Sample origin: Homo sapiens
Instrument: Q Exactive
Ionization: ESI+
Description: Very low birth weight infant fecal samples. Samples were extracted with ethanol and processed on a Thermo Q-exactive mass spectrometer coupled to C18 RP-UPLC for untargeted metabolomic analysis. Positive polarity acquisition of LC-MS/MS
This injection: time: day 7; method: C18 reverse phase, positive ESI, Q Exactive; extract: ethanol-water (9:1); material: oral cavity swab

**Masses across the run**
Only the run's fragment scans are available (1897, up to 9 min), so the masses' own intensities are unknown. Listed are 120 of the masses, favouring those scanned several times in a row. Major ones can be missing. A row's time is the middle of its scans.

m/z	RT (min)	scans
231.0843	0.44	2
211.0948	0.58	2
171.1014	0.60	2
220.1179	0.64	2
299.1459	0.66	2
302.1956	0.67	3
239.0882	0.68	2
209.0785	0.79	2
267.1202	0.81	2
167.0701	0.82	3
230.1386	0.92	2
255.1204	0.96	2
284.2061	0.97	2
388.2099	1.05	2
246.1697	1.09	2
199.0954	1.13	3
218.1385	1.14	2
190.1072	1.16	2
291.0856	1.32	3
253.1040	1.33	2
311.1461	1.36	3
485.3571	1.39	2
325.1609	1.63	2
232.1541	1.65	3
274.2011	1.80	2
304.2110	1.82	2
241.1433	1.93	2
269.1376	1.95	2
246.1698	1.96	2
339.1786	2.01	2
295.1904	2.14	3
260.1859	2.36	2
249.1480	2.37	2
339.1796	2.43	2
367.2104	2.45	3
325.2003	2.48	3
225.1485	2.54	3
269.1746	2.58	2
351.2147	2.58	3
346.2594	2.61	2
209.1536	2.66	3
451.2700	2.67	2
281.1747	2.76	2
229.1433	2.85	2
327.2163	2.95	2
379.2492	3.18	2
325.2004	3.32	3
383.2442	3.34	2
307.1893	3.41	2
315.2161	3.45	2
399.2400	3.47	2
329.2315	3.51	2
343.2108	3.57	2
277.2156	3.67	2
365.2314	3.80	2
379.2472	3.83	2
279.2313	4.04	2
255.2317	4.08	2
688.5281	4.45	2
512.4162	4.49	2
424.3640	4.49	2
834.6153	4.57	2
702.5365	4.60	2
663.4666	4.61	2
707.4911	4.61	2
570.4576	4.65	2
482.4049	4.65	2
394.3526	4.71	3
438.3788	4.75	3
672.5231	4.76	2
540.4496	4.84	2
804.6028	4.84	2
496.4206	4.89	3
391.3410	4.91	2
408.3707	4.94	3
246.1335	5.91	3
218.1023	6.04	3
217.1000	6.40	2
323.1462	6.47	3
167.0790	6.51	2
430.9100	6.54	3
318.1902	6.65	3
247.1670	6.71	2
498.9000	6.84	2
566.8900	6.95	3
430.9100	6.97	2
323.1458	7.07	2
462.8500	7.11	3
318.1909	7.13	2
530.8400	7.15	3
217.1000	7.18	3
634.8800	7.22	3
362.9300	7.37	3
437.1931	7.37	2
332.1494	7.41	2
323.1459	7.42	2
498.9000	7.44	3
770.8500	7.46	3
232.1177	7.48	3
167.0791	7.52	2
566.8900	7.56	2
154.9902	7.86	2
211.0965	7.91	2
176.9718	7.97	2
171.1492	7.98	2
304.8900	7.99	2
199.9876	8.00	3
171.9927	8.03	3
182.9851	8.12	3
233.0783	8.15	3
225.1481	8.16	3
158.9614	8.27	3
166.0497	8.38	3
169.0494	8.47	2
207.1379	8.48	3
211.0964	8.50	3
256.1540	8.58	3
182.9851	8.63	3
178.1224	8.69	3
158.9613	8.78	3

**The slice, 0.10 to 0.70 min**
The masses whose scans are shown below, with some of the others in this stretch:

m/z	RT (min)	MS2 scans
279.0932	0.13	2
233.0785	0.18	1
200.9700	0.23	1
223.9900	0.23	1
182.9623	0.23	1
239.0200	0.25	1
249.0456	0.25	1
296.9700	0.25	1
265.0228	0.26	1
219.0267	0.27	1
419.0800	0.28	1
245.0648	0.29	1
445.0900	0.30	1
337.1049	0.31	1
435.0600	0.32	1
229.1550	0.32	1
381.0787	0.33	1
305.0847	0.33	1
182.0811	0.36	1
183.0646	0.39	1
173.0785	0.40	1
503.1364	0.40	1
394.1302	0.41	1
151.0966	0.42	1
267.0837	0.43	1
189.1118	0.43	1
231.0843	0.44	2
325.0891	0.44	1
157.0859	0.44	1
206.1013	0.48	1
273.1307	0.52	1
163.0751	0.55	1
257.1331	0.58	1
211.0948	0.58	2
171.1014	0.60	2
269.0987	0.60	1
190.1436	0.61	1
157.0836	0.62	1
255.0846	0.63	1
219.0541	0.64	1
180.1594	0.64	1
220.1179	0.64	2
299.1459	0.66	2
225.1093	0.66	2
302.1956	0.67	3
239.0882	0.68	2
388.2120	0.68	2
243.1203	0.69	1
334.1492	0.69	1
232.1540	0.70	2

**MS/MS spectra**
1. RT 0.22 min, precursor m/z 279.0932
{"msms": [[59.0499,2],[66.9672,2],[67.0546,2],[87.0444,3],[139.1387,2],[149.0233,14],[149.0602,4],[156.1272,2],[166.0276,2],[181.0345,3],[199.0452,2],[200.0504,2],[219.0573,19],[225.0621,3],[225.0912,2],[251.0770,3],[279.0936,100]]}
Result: The ion is C18H16OP+. This scan alone may not settle the call.

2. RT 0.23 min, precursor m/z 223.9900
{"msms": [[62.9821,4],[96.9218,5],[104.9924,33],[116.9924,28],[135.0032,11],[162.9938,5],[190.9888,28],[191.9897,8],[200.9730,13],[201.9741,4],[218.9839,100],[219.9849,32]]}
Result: Likely metal adduct ion. Estimated probability 0.58.

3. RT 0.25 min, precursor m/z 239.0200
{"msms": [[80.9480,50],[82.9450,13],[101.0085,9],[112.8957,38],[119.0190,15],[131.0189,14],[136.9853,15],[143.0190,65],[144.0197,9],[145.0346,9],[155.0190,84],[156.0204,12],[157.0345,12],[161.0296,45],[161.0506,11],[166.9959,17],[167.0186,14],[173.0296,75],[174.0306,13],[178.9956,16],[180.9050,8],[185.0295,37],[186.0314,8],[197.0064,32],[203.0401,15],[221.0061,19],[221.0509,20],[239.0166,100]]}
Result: No confident formula. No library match.

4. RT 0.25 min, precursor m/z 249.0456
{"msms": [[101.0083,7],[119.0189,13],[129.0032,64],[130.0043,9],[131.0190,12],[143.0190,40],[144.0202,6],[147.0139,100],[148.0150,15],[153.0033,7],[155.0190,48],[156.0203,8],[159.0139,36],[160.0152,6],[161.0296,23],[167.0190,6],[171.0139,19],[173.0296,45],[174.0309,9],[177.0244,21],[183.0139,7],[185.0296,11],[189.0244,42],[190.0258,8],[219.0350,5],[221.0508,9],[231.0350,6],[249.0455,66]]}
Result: Neutral losses: C2H4O2 to 189.0244, CH2O2 + H2O to 185.0296. No confident formula. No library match.

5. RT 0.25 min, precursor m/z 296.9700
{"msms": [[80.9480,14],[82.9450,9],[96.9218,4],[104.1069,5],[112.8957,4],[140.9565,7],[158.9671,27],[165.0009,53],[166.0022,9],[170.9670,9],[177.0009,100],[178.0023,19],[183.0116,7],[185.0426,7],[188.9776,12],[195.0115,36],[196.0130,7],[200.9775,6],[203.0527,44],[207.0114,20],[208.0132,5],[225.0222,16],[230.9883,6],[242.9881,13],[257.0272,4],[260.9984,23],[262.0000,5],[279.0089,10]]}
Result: Probably not a sample metabolite as such: calcium adduct ion, CaC5H9N2O8S+. Estimated probability 0.51.

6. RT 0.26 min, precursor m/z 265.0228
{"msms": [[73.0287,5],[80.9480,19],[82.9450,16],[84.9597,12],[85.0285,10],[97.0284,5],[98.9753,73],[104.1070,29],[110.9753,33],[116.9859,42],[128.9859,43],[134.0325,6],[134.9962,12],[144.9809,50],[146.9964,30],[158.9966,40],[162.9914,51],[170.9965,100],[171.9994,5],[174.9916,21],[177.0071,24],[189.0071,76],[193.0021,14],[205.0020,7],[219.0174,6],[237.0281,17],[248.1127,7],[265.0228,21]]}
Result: Probably not a sample metabolite as such: calcium adduct ion, CaC7H13O8+. Estimated probability 0.97.

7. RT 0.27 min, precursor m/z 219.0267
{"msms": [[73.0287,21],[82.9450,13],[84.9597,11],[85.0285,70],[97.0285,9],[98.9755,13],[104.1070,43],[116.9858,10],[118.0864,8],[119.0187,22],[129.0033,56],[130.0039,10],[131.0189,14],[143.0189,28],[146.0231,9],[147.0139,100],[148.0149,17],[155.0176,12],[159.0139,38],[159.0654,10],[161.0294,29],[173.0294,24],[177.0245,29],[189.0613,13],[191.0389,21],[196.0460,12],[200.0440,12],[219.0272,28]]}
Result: Best ion formula, uncertain: C6H12KO6+. Some main peaks are unassigned, so the spectrum may be mixed.

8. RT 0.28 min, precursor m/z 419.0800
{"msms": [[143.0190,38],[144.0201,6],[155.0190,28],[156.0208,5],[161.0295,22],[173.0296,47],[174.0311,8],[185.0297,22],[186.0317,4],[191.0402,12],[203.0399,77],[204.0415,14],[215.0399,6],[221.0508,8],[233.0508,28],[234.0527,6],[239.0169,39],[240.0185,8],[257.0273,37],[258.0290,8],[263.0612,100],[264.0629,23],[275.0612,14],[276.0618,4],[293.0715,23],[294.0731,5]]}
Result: Neutral losses: C6H10O5 to 257.0273, C6H12O6 to 239.0169. No confident formula. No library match.

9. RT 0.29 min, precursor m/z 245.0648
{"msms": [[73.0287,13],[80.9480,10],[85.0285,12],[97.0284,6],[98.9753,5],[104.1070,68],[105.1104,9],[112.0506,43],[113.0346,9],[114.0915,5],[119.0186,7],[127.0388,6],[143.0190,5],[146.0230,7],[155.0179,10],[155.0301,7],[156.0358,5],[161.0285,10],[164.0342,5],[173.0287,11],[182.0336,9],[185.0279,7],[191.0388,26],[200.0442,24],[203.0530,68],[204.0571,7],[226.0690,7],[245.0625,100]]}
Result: Neutral losses: CH3NO to 200.0442. Small ions: 113.0346 C4H5N2O2+, 85.0285 C4H5O2+, 73.0287 C3H5O2+. No confident formula. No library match.

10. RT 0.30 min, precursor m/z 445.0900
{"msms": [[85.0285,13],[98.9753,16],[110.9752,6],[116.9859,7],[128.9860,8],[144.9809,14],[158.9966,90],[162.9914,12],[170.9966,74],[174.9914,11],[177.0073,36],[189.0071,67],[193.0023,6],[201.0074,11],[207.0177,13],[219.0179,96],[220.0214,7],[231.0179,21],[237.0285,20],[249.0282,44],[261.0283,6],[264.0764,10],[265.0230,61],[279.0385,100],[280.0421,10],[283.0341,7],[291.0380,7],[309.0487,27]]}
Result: Likely metal adduct ion. Estimated probability 0.50.

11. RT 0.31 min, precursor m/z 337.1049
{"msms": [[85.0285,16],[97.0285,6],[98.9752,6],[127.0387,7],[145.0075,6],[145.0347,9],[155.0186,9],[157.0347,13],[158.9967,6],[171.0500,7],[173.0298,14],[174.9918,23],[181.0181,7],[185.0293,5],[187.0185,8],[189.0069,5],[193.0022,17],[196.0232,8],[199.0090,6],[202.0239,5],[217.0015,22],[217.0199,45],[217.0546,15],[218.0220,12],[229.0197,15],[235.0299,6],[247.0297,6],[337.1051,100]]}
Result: Best ion formula, uncertain: C18H18NaO5+. This scan alone may not settle the call. Some main peaks are unassigned, so the spectrum may be mixed.

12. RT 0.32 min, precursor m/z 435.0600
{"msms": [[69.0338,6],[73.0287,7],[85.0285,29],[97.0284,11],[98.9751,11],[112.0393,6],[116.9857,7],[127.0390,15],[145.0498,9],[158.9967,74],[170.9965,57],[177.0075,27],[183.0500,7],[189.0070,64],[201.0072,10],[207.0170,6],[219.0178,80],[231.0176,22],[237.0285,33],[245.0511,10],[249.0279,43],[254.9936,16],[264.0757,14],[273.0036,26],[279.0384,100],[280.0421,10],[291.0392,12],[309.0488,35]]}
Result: Likely metal adduct ion. Estimated probability 0.52.

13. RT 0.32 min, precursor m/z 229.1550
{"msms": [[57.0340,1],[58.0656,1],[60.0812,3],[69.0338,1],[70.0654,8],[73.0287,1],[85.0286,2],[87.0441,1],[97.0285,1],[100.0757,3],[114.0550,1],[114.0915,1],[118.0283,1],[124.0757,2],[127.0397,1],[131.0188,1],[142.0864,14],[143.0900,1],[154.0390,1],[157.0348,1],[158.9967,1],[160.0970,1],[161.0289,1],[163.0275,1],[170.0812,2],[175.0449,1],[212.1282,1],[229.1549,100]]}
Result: [M]+ of C11H21N2O3; best candidate, uncertain: Tmap, CC(C(=O)N1CCCC1C(=O)[O-])[N+](C)(C)C. Estimated probability 0.67. Class: Carboxylic acids and derivatives.
Structure candidates for C11H20N2O3 [M]+, most likely first:
- Tmap, CC(C(=O)N1CCCC1C(=O)[O-])[N+](C)(C)C (0.67)
- something else (0.33)
Peak formulas, by exact mass:
- 57.0340 C3H5O+
- 58.0656 C3H8N+
- 60.0812 C3H10N+
- 69.0338 C4H5O+
- 70.0654 C4H8N+
- 73.0287 C3H5O2+
- 85.0286 C4H5O2+
- 87.0441 C4H7O2+
- 97.0285 C5H5O2+
- 100.0757 C5H10NO+
- 114.0550 C5H8NO2+
- 114.0915 C6H12NO+
- 118.0283 C7H4NO+
- 124.0757 C7H10NO+
- 127.0397 C6H7O3+
- 142.0864 C7H12NO2+
- 160.0970 C7H14NO3+
- 170.0812 C8H12NO3+
- 212.1282 C11H18NO3+
- 229.1549 precursor

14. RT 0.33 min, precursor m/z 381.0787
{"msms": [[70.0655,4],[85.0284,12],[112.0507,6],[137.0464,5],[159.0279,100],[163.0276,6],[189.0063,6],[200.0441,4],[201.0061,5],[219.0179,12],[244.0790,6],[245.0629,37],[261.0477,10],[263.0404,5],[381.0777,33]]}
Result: Best ion formula, uncertain: C12H22KO11+. This scan alone may not settle the call. Estimated probability 0.74.
Peak formulas, by exact mass:
- 85.0284 C4H5O2+
- 159.0279 C6H7O5+
- 263.0404 C9H11O9+
- 381.0777 precursor

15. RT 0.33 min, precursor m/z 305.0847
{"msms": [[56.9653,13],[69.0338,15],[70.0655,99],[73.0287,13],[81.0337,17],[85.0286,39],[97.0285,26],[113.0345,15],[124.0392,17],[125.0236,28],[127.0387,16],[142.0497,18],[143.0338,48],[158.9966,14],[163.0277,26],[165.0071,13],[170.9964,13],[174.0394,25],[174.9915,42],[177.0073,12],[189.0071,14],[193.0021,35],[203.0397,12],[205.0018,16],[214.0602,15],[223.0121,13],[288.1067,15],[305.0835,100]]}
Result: Small ions: 142.0497 C6H8NO3+, 125.0236 C6H5O3+, 113.0345 C4H5N2O2+, 85.0286 C4H5O2+, 81.0337 C5H5O+, 73.0287 C3H5O2+, 70.0655 C4H8N+, 69.0338 C4H5O+. No confident formula. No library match.

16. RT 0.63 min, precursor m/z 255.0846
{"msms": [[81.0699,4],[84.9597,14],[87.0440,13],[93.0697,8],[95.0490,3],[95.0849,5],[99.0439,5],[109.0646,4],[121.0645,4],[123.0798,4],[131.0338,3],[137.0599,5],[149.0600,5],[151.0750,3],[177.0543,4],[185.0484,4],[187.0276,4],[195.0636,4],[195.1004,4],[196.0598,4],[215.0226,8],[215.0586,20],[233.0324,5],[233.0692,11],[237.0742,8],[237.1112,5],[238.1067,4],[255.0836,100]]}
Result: C10H16NaO6+; most likely C10H16O6 as [M+Na]+. No structure assigned. This scan alone may not settle the call. Estimated probability 0.82.
Peak formulas, by exact mass:
- 81.0699 C6H9+
- 87.0440 C4H7O2+
- 93.0697 C7H9+
- 95.0490 C6H7O+
- 95.0849 C7H11+
- 99.0439 C5H7O2+
- 109.0646 C7H9O+
- 121.0645 C8H9O+
- 131.0338 C5H7O4+
- 137.0599 C8H9O2+
- 149.0600 C9H9O2+
- 151.0750 C9H11O2+
- 177.0543 C10H9O3+
- 195.0636 C8H12NaO4+
- 237.0742 C10H14NaO5+
- 255.0836 precursor

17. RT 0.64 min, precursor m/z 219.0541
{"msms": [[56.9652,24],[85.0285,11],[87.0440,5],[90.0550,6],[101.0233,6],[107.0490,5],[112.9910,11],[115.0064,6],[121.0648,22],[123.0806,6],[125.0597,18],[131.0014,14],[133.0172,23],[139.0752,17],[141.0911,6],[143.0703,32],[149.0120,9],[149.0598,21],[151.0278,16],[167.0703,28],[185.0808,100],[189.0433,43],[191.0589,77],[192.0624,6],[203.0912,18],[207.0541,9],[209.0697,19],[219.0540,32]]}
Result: Probably not a sample metabolite as such: calcium adduct ion, CaC7H15O5+. This scan alone may not settle the call. Estimated probability 0.95.

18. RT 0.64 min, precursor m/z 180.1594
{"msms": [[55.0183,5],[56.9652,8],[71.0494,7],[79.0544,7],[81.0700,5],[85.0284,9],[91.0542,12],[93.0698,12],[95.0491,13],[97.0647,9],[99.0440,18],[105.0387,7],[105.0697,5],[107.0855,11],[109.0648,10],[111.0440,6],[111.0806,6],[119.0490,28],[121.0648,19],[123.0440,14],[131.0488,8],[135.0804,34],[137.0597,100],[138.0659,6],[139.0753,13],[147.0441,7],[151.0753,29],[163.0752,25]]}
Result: No confident formula. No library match.

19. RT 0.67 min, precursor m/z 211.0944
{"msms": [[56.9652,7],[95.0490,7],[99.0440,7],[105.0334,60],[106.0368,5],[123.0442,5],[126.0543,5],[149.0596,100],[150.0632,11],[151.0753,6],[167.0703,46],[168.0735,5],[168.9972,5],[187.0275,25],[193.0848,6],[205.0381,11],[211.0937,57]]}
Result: The ion is C9H16NaO4+. This ion alone may not settle the call.

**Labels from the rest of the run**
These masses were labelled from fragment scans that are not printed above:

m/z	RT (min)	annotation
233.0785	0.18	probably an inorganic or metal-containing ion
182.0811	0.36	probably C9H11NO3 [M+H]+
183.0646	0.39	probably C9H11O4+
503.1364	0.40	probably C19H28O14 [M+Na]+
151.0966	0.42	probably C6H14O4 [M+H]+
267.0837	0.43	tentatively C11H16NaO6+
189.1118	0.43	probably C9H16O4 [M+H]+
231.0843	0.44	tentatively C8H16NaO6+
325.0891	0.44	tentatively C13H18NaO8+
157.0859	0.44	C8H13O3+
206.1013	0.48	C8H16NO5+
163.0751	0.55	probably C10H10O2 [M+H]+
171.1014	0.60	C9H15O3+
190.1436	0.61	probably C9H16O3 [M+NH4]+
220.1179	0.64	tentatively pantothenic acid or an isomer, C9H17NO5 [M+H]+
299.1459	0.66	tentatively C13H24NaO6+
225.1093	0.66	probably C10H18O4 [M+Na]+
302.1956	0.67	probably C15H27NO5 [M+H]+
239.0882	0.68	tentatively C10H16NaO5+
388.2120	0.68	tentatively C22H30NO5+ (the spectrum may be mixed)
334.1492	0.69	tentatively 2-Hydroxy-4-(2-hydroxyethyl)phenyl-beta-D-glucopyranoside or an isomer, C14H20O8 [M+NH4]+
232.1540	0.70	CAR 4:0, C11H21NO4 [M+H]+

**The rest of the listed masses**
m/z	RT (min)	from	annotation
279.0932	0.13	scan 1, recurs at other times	probably C18H16OP+ (perhaps background, or a peak's tail)
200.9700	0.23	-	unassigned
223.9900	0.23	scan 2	probably a metal adduct ion
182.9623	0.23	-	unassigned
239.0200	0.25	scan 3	unassigned
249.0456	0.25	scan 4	unassigned
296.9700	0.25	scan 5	probably a calcium adduct ion
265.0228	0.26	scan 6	probably a calcium adduct ion
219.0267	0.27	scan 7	tentatively C6H12KO6+ (the spectrum may be mixed)
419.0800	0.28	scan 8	unassigned
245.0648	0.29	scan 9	unassigned
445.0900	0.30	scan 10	probably a metal adduct ion
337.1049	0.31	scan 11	tentatively C18H18NaO5+ (the spectrum may be mixed)
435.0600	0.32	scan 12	probably a metal adduct ion
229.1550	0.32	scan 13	tentatively Tmap, C11H21N2O3 [M]+
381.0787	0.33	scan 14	tentatively C12H22KO11+
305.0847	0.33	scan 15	unassigned
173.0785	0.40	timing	probably [M+Na]+ of the molecule that gives 151.0966 (C6H14O4)
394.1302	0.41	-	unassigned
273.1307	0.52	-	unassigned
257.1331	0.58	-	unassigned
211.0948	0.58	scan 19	probably C9H16NaO4+
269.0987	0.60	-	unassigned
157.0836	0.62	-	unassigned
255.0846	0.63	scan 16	probably C10H16O6 [M+Na]+
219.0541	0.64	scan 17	probably a calcium adduct ion
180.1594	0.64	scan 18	unassigned
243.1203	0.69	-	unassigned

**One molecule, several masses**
- At 0.42 min, 2 masses probably come from one molecule, C6H14O4: 151.0966 [M+H]+ and 173.0785 [M+Na]+.